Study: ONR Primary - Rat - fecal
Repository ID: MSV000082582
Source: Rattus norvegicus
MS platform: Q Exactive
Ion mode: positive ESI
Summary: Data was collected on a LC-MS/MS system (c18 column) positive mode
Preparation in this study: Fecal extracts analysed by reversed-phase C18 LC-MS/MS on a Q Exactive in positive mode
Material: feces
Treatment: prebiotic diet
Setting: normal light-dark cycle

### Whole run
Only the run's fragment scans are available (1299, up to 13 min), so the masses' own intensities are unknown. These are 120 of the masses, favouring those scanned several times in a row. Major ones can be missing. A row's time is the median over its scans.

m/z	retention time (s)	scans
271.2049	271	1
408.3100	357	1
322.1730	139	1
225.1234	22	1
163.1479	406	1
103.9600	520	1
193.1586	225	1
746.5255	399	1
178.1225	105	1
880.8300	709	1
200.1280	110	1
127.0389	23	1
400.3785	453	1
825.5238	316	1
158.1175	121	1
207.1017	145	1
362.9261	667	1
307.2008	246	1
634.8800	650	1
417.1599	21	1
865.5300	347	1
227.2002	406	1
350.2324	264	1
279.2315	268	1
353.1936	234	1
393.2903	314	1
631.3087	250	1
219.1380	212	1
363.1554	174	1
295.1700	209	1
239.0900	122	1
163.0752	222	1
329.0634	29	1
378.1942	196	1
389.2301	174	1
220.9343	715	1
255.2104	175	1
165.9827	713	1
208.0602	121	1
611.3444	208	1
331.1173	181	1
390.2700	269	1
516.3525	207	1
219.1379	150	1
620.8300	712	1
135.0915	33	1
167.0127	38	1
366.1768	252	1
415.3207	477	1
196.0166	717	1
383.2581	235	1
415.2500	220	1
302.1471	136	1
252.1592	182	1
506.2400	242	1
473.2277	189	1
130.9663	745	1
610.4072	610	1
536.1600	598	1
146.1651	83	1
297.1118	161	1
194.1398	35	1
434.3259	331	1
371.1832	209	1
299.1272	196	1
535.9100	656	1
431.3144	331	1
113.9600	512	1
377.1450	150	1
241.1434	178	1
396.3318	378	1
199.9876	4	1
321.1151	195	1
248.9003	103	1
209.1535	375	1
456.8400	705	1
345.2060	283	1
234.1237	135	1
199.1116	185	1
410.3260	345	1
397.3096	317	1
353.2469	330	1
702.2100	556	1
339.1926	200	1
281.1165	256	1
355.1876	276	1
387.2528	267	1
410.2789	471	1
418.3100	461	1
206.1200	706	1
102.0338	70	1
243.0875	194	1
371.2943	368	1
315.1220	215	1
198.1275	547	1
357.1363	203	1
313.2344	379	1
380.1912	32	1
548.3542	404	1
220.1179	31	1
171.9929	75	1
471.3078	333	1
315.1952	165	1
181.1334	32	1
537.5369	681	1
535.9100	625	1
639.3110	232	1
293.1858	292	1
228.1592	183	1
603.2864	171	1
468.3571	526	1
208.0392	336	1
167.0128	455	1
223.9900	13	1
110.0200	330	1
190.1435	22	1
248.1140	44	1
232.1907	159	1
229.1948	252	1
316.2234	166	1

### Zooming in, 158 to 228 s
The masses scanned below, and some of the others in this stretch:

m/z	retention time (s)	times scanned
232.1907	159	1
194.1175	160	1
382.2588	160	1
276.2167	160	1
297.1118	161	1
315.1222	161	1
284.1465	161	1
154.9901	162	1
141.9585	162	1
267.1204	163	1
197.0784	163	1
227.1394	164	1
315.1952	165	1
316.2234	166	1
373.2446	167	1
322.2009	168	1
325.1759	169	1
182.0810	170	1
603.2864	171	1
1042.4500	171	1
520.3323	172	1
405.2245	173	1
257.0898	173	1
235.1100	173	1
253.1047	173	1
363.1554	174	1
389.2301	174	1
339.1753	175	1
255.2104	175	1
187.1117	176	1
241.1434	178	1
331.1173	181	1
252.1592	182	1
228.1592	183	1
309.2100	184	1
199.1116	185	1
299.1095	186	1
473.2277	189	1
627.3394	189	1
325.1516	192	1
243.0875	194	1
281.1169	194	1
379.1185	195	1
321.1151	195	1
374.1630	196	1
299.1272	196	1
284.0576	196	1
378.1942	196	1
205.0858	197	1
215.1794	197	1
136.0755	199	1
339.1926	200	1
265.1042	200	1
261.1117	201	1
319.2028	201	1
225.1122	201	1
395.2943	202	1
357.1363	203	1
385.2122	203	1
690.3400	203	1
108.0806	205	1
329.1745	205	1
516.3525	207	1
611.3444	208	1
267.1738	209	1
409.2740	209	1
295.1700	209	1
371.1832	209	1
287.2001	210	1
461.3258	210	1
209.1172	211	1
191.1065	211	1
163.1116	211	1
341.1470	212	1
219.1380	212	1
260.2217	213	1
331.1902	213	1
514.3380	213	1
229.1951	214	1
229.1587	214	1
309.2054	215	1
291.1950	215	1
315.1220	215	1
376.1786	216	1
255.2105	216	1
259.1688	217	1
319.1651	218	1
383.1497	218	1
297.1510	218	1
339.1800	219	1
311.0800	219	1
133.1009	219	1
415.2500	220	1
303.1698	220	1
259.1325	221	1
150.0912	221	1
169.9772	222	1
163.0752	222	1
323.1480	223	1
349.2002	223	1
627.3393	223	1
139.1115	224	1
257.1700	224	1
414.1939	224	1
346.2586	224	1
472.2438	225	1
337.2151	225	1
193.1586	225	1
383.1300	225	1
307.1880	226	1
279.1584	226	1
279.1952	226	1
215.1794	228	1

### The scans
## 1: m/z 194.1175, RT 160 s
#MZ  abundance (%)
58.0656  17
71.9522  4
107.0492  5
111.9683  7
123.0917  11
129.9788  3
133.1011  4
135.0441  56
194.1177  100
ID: Tentatively (4-carboxyphenyl)methyl-trimethylazanium, C[N+](C)(C)Cc1ccc(C(=O)O)cc1 or a related isomer (C11H16NO2, [M]+). Estimated probability 0.52.
Structure candidates for C11H16NO2 [M]+, most likely first:
0.47 (4-carboxyphenyl)methyl-trimethylazanium, C[N+](C)(C)Cc1ccc(C(=O)O)cc1
0.06 (3-carboxyphenyl)methyl-trimethylazanium, C[N+](C)(C)Cc1cccc(C(=O)O)c1
0.47 not listed
Fragment ions:
194.1177 = precursor
135.0441 = C8H7O2+
133.1011 = C10H13+
107.0492 = C7H7O+
58.0656 = C3H8N+

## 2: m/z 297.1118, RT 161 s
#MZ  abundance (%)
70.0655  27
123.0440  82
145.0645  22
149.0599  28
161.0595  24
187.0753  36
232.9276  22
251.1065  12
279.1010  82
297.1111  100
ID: Mass differences fit H2O to 279.1010, CH2O2 to 251.1065. By mass alone: 123.0440 C7H7O2+, 70.0655 C4H8N+. Possible markers: 70.0655 (proline immonium).

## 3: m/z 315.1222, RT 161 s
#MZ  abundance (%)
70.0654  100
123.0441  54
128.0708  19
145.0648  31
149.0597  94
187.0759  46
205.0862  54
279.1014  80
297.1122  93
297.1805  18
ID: Mass differences fit H2O to 297.1122, 2 H2O to 279.1014. By mass alone: 128.0708 C6H10NO2+, 123.0441 C7H7O2+, 70.0654 C4H8N+. Possible markers: 70.0654 (proline immonium).

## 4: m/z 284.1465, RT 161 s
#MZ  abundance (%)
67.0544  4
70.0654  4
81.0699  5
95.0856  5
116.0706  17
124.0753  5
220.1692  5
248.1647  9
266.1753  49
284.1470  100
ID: Best ion formula, uncertain: C12H23NNaO5+. This ion alone may not settle the call.

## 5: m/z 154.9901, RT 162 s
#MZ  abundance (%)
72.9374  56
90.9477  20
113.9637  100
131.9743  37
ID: Reads as inorganic or metal-containing ion. Estimated probability 0.80.

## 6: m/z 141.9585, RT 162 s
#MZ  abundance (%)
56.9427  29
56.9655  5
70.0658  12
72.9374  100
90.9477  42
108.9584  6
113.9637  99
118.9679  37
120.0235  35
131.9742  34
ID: Reads as inorganic or metal-containing ion. Estimated probability 0.80.

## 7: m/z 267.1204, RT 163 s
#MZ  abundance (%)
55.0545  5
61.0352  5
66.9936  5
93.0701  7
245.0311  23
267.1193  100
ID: Best ion formula, uncertain: C12H20NaO5+. This ion alone may not settle the call.

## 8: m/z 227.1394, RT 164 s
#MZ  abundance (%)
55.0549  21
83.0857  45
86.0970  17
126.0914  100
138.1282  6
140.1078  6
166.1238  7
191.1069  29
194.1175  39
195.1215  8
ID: Best ion formula, uncertain: C11H19N2O3+. This ion alone may not settle the call. Estimated probability 0.76.
Fragment ions:
140.1078 = C8H14NO+
138.1282 = C9H16N+
126.0914 = C7H12NO+
86.0970 = C5H12N+
83.0857 = C6H11+
55.0549 = C4H7+

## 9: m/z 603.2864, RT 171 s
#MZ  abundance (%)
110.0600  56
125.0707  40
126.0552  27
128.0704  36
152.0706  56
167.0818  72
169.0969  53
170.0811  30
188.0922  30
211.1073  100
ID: By mass alone: 170.0811 C8H12NO3+, 167.0818 C8H11N2O2+, 152.0706 C8H10NO2+, 128.0704 C6H10NO2+, 126.0552 C6H8NO2+, 125.0707 C6H9N2O+, 110.0600 C6H8NO+.

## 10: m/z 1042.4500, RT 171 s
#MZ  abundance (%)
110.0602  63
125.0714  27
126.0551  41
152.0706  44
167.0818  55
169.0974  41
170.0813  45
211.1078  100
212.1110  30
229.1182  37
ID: By mass alone: 170.0813 C8H12NO3+, 169.0974 C8H13N2O2+, 167.0818 C8H11N2O2+, 152.0706 C8H10NO2+, 126.0551 C6H8NO2+, 125.0714 C6H9N2O+, 110.0602 C6H8NO+.

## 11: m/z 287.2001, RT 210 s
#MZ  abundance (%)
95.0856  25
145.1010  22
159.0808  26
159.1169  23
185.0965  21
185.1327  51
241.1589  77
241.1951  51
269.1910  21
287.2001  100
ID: Ion formula C19H27O2+; adduct and structure open. Estimated probability 1.00.
Fragment ions:
287.2001 = precursor
269.1910 = C19H25O+
241.1951 = C18H25+
241.1589 = C17H21O+
185.1327 = C14H17+
185.0965 = C13H13O+
159.1169 = C12H15+
159.0808 = C11H11O+
145.1010 = C11H13+
95.0856 = C7H11+

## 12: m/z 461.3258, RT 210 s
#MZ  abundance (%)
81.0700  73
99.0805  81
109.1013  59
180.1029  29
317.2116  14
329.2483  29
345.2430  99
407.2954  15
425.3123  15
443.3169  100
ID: Ion formula C28H45O5+; adduct and structure open. Estimated probability 0.94. Likely class: Steroids and steroid derivatives.
Fragment ions:
443.3169 = C28H43O4+
407.2954 = C28H39O2+
345.2430 = C22H33O3+
329.2483 = C22H33O2+
317.2116 = C20H29O3+
109.1013 = C8H13+
99.0805 = C6H11O+
81.0700 = C6H9+

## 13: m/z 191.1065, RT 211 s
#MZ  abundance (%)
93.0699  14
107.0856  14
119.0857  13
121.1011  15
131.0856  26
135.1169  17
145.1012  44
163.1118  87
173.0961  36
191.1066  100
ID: Ion formula C12H15O2+; adduct and structure open. Estimated probability 1.00.
Fragment ions:
191.1066 = precursor
173.0961 = C12H13O+
163.1118 = C11H15O+
145.1012 = C11H13+
135.1169 = C10H15+
131.0856 = C10H11+
121.1011 = C9H13+
119.0857 = C9H11+
107.0856 = C8H11+
93.0699 = C7H9+

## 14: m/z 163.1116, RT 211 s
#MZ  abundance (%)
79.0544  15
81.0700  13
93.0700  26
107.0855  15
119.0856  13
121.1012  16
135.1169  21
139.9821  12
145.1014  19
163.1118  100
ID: Ion formula C11H15O+; adduct and structure open. Estimated probability 1.00.
Fragment ions:
163.1118 = precursor
145.1014 = C11H13+
135.1169 = C10H15+
121.1012 = C9H13+
119.0856 = C9H11+
107.0855 = C8H11+
93.0700 = C7H9+
81.0700 = C6H9+
79.0544 = C6H7+

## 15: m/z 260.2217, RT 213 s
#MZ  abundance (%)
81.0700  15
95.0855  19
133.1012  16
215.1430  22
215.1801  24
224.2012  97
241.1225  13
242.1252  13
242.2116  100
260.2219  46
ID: Likely formula C14H29NO3 ([M+H]+, ion C14H30NO3+). Estimated probability 0.94.
Fragment ions:
260.2219 = precursor
242.2116 = C14H28NO2+
224.2012 = C14H26NO+
133.1012 = C10H13+
95.0855 = C7H11+
81.0700 = C6H9+

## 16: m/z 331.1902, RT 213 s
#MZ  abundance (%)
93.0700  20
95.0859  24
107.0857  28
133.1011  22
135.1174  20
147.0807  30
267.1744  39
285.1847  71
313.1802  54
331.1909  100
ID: Ion formula C20H27O4+; adduct and structure open. Estimated probability 1.00.
Fragment ions:
331.1909 = precursor
313.1802 = C20H25O3+
285.1847 = C19H25O2+
267.1744 = C19H23O+
147.0807 = C10H11O+
135.1174 = C10H15+
133.1011 = C10H13+
107.0857 = C8H11+
95.0859 = C7H11+
93.0700 = C7H9+

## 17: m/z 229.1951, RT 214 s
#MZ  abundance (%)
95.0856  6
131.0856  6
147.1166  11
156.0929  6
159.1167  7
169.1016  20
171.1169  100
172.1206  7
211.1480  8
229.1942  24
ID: Ion formula C17H25+; adduct and structure open. Estimated probability 0.97.
Fragment ions:
229.1942 = precursor
171.1169 = C13H15+
159.1167 = C12H15+
147.1166 = C11H15+
131.0856 = C10H11+
95.0856 = C7H11+

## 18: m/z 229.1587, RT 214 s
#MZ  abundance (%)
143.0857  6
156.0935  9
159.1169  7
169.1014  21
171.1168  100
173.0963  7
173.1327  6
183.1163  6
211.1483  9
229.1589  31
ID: Ion formula C16H21O+; adduct and structure open. Estimated probability 1.00.
Fragment ions:
229.1589 = precursor
211.1483 = C16H19+
183.1163 = C14H15+
173.1327 = C13H17+
173.0963 = C12H13O+
171.1168 = C13H15+
169.1014 = C13H13+
159.1169 = C12H15+
143.0857 = C11H11+

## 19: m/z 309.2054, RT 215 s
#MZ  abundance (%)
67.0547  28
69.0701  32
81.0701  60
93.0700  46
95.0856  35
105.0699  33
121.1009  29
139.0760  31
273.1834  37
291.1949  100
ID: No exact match. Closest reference: FA 18:2;O3 ([M+H-2H2O]+ 293.2111), shifted by +15.9949 (+O). Ion formula C18H29O4+. The link is tentative.
Fragment ions:
291.1949 = C18H27O3+
139.0760 = C8H11O2+
121.1009 = C9H13+
105.0699 = C8H9+
95.0856 = C7H11+
93.0700 = C7H9+
81.0701 = C6H9+
69.0701 = C5H9+
67.0547 = C5H7+

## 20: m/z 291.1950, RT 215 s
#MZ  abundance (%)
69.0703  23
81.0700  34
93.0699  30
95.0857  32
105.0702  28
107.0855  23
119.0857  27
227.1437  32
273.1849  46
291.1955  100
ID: Ion formula C18H27O3+; adduct and structure open. Estimated probability 1.00.
Fragment ions:
291.1955 = precursor
273.1849 = C18H25O2+
227.1437 = C16H19O+
119.0857 = C9H11+
107.0855 = C8H11+
105.0702 = C8H9+
95.0857 = C7H11+
93.0699 = C7H9+
81.0700 = C6H9+
69.0703 = C5H9+

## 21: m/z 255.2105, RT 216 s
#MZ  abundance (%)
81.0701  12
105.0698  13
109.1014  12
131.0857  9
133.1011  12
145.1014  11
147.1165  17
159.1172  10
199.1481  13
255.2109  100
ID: Ion formula C19H27+; adduct and structure open. Estimated probability 1.00.
Fragment ions:
255.2109 = precursor
199.1481 = C15H19+
159.1172 = C12H15+
147.1165 = C11H15+
145.1014 = C11H13+
133.1011 = C10H13+
131.0857 = C10H11+
109.1014 = C8H13+
105.0698 = C8H9+
81.0701 = C6H9+

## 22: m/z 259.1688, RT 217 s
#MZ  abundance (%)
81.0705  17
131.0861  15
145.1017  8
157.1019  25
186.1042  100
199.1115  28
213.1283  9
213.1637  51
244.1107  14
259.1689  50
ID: Ion formula C17H23O2+; adduct and structure open. Estimated probability 1.00.
Fragment ions:
259.1689 = precursor
213.1637 = C16H21+
213.1283 = C15H17O+
199.1115 = C14H15O+
186.1042 = C13H14O+•
157.1019 = C12H13+
145.1017 = C11H13+
131.0861 = C10H11+
81.0705 = C6H9+

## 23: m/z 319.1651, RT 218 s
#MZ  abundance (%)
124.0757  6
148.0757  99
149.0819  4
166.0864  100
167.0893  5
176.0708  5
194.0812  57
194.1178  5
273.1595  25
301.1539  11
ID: Likely formula C17H22N2O4 ([M+H]+, ion C17H23N2O4+). Estimated probability 0.94.
Fragment ions:
301.1539 = C17H21N2O3+
273.1595 = C16H21N2O2+
194.1178 = C11H16NO2+
194.0812 = C10H12NO3+
176.0708 = C10H10NO2+
166.0864 = C9H12NO2+
148.0757 = C9H10NO+
124.0757 = C7H10NO+

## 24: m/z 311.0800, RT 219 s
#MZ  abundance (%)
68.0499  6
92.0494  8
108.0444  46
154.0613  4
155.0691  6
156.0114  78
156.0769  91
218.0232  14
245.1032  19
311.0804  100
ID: Neutral formula C12H14N4O4S ([M+H]+); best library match Sulfadimethoxine, SMILES COc1cc(NS(=O)(=O)c2ccc(N)cc2)nc(OC)n1. The spectrum does not separate it from Sulfadoxine (COc1ncnc(NS(=O)(=O)c2ccc(N)cc2)c1OC). Compound class: Benzenoids > Benzene and substituted derivatives.
Fragment ions:
311.0804 = precursor
245.1032 = C12H13N4O2+
218.0232 = C6H8N3O4S+
156.0769 = C6H10N3O2+
156.0114 = C6H6NO2S+
154.0613 = C6H8N3O2+
108.0444 = C6H6NO+
92.0494 = C6H6N+

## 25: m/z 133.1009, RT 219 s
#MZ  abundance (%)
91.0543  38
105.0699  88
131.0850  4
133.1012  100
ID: Ion formula C10H13+; adduct and structure open. Estimated probability 1.00.
Fragment ions:
133.1012 = precursor
105.0699 = C8H9+
91.0543 = C7H7+

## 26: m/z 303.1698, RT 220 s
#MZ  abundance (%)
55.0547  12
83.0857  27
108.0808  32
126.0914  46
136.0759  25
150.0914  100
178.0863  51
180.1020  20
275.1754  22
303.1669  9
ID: Ion formula C17H23N2O3+; adduct and structure open. Estimated probability 0.99.
Fragment ions:
303.1669 = precursor
275.1754 = C16H23N2O2+
180.1020 = C10H14NO2+
178.0863 = C10H12NO2+
150.0914 = C9H12NO+
136.0759 = C8H10NO+
126.0914 = C7H12NO+
108.0808 = C7H10N+
83.0857 = C6H11+
55.0547 = C4H7+

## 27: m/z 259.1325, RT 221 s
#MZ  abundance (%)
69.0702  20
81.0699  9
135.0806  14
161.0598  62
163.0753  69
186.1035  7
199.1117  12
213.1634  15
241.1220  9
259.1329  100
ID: Ion formula C16H19O3+; adduct and structure open. Estimated probability 1.00.
Fragment ions:
259.1329 = precursor
241.1220 = C16H17O2+
199.1117 = C14H15O+
186.1035 = C13H14O+•
163.0753 = C10H11O2+
161.0598 = C10H9O2+
135.0806 = C9H11O+
81.0699 = C6H9+
69.0702 = C5H9+

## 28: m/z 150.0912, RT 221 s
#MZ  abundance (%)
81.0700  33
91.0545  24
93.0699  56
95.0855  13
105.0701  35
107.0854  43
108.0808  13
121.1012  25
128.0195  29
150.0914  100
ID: Ion formula C9H12NO+; adduct and structure open. Estimated probability 1.00.
Fragment ions:
150.0914 = precursor
108.0808 = C7H10N+
107.0854 = C8H11+
105.0701 = C8H9+
95.0855 = C7H11+
93.0699 = C7H9+
91.0545 = C7H7+
81.0700 = C6H9+

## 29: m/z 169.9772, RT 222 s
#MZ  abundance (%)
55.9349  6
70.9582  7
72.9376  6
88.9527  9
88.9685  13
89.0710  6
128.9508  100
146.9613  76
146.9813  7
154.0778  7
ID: Reads as inorganic or metal-containing ion. Estimated probability 0.80.

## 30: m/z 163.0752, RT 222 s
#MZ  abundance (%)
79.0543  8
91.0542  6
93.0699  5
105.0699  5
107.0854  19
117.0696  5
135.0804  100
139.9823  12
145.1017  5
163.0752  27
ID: Ion formula C10H11O2+; adduct and structure open. Estimated probability 1.00.
Fragment ions:
163.0752 = precursor
135.0804 = C9H11O+
117.0696 = C9H9+
107.0854 = C8H11+
105.0699 = C8H9+
93.0699 = C7H9+
91.0542 = C7H7+
79.0543 = C6H7+

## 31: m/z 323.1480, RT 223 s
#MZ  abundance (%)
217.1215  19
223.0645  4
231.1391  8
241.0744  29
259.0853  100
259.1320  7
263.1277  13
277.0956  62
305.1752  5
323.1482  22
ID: Best ion formula, uncertain: C17H23O6+. This scan alone may not settle the call. Much of the strong signal is not assigned to this ion.

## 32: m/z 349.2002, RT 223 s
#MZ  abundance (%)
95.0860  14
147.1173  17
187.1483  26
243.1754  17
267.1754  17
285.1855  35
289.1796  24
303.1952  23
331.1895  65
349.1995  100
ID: Likely formula C20H28O5 ([M+H]+, ion C20H29O5+). Estimated probability 0.82.
Fragment ions:
349.1995 = precursor
331.1895 = C20H27O4+
303.1952 = C19H27O3+
289.1796 = C18H25O3+
285.1855 = C19H25O2+
267.1754 = C19H23O+
243.1754 = C17H23O+
187.1483 = C14H19+
147.1173 = C11H15+
95.0860 = C7H11+

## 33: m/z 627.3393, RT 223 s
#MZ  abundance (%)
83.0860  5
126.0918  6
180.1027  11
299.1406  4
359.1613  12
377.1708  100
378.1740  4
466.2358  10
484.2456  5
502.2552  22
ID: Best ion formula, uncertain: C33H47N4O8+. Estimated probability 0.63.
Fragment ions:
502.2552 = C26H36N3O7+
466.2358 = C28H34O6+•
377.1708 = C19H25N2O6+
359.1613 = C19H23N2O5+
180.1027 = C10H14NO2+
126.0918 = C7H12NO+
83.0860 = C6H11+

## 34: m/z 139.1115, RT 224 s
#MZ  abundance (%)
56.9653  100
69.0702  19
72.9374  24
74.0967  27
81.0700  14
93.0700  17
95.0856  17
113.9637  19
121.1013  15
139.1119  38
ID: Ion formula C9H15O+; adduct and structure open. Much of the strong signal is not assigned to this ion.

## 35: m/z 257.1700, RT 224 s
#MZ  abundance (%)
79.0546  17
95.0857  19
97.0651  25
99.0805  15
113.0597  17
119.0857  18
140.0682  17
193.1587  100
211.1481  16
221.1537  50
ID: By mass alone: 99.0805 C6H11O+, 97.0651 C6H9O+, 95.0857 C7H11+, 79.0546 C6H7+.

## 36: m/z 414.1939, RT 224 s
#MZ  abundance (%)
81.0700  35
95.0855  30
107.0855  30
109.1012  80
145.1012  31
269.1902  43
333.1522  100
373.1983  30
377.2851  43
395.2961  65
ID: Likely formula C20H28O6S ([M+NH4]+, ion C20H32NO6S+). This scan alone may not settle the call. Estimated probability 0.85.
Fragment ions:
333.1522 = C19H25O3S+
269.1902 = C19H25O+
145.1012 = C11H13+
109.1012 = C8H13+
107.0855 = C8H11+
95.0855 = C7H11+
81.0700 = C6H9+

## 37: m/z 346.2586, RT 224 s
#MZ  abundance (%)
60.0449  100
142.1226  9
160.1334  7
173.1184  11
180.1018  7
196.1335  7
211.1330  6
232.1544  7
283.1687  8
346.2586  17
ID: Best ion formula, uncertain: C18H36NO5+. This scan alone may not settle the call. Estimated probability 0.80.
Fragment ions:
346.2586 = precursor
232.1544 = C11H22NO4+
180.1018 = C10H14NO2+
160.1334 = C8H18NO2+
142.1226 = C8H16NO+
60.0449 = C2H6NO+

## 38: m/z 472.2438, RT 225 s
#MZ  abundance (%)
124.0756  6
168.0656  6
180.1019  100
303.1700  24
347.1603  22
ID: Best ion formula, uncertain: C25H34N3O6+. This scan alone may not settle the call. Estimated probability 0.88.
Fragment ions:
347.1603 = C18H23N2O5+
303.1700 = C17H23N2O3+
180.1019 = C10H14NO2+
168.0656 = C8H10NO3+
124.0756 = C7H10NO+

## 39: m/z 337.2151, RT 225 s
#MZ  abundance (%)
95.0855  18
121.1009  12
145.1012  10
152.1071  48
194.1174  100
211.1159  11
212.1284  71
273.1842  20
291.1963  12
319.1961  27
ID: Best ion formula, uncertain: C21H30NaO2+. This ion alone may not settle the call.

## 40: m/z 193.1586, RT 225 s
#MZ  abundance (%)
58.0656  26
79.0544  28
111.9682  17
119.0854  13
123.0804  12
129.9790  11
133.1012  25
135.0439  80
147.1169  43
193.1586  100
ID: Ion formula C13H21O+; adduct and structure open. Estimated probability 0.99.
Fragment ions:
193.1586 = precursor
147.1169 = C11H15+
133.1012 = C10H13+
123.0804 = C8H11O+
119.0854 = C9H11+
79.0544 = C6H7+

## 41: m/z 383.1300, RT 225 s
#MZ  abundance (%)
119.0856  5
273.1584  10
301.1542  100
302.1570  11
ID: By mass alone: 119.0856 C9H11+. Tentative formulas, best first: C17H24ClN4O2S+, score 0.10.

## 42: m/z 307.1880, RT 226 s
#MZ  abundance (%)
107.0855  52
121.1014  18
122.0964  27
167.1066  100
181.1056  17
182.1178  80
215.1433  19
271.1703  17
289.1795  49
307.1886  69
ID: By mass alone: 122.0964 C8H12N+, 121.1014 C9H13+, 107.0855 C8H11+.

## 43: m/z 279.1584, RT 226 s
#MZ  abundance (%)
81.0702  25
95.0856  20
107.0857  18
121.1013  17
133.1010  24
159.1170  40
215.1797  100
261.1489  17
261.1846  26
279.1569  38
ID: Ion formula C16H23O4+; adduct and structure open. This scan alone may not settle the call. Estimated probability 0.94.
Fragment ions:
279.1569 = precursor
261.1489 = C16H21O3+
159.1170 = C12H15+
133.1010 = C10H13+
121.1013 = C9H13+
107.0857 = C8H11+
95.0856 = C7H11+
81.0702 = C6H9+

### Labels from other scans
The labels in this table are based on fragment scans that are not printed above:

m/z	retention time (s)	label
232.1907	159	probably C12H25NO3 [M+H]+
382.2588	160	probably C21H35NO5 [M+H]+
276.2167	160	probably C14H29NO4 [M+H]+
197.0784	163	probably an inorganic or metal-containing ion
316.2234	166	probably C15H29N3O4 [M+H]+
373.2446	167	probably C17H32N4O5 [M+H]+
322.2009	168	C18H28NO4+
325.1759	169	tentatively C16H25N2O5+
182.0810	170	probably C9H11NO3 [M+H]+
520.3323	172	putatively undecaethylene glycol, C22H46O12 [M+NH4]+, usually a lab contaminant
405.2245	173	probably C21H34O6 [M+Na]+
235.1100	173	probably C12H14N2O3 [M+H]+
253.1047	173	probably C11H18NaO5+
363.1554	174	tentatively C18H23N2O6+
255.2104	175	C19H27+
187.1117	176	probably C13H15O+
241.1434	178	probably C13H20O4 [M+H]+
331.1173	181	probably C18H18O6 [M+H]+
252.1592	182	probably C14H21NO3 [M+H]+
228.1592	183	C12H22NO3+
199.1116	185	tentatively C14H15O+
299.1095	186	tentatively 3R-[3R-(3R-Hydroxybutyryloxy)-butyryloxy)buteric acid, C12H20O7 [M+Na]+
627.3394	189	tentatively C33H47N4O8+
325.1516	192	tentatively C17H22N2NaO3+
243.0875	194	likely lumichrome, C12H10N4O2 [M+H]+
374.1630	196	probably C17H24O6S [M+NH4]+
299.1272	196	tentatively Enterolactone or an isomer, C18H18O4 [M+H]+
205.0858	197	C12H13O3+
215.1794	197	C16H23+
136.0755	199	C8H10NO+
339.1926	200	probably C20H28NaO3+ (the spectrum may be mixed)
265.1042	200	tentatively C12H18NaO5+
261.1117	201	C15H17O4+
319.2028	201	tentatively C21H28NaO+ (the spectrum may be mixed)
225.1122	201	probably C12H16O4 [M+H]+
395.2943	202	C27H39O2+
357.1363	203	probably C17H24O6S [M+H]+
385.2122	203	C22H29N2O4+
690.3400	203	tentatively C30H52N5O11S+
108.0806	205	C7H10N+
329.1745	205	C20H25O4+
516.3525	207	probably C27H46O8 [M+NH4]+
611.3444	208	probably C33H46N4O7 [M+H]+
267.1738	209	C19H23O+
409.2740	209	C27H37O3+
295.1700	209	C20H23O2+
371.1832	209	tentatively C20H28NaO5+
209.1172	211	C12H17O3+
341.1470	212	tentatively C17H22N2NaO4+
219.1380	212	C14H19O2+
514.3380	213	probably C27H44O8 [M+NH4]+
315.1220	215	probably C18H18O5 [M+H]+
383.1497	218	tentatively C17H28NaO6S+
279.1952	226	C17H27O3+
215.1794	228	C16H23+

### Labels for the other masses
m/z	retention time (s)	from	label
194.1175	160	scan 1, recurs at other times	tentatively (4-carboxyphenyl)methyl-trimethylazanium or an isomer, C11H16NO2 [M]+, usually a lab contaminant (perhaps background, or a peak's tail)
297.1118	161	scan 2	no label
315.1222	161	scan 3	no label
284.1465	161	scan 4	tentatively C12H23NNaO5+
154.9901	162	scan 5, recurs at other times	probably an inorganic or metal-containing ion (perhaps background, or a peak's tail)
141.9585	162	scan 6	probably an inorganic or metal-containing ion
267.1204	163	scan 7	tentatively C12H20NaO5+
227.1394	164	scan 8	tentatively C11H19N2O3+
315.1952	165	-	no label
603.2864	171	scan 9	no label
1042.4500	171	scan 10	no label
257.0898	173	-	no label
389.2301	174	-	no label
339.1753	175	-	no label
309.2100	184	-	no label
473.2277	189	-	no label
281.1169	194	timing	probably [M+H-H2O]+ of the molecule that gives 299.1272 (tentatively Enterolactone or an isomer)
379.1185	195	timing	probably [M+Na]+ of the molecule that gives 374.1630 (C17H24O6S)
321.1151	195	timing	probably [M+H-2H2O]+ of the molecule that gives 374.1630 (C17H24O6S)
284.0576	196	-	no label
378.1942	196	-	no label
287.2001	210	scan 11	C19H27O2+
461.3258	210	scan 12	C28H45O5+
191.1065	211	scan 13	C12H15O2+
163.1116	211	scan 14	C11H15O+
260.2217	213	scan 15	probably C14H29NO3 [M+H]+
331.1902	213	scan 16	C20H27O4+
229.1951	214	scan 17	C17H25+
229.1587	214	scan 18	C16H21O+
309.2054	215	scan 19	C18H29O4+
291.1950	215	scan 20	C18H27O3+
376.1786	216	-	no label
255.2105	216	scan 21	C19H27+
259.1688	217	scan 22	C17H23O2+
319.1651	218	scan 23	probably C17H22N2O4 [M+H]+
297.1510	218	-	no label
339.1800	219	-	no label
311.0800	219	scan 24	putatively Sulfadimethoxine or an isomer, C12H14N4O4S [M+H]+, often an added standard
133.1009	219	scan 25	C10H13+
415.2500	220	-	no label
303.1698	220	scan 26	C17H23N2O3+
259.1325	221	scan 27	C16H19O3+
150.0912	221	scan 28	C9H12NO+
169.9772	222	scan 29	probably an inorganic or metal-containing ion
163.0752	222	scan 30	C10H11O2+
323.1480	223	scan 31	tentatively C17H23O6+ (the spectrum may be mixed)
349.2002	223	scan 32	probably C20H28O5 [M+H]+
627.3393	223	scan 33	tentatively C33H47N4O8+
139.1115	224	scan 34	probably C9H15O+ (the spectrum may be mixed)
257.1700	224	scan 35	no label
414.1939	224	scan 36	probably C20H28O6S [M+NH4]+
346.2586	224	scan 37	tentatively C18H36NO5+
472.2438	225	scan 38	tentatively C25H34N3O6+
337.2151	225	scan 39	tentatively C21H30NaO2+
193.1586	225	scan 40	C13H21O+
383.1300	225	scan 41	no label
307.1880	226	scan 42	no label
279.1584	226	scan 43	probably C16H23O4+

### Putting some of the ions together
- At 196 s, 3 masses probably come from one molecule, C17H24O6S: 374.1630 [M+NH4]+, 379.1185 [M+Na]+ and 321.1151 [M+H-2H2O]+.
- At 196 s, 2 masses probably come from one molecule, tentatively Enterolactone or an isomer (C18H18O4): 299.1272 [M+H]+ and 281.1169 [M+H-H2O]+.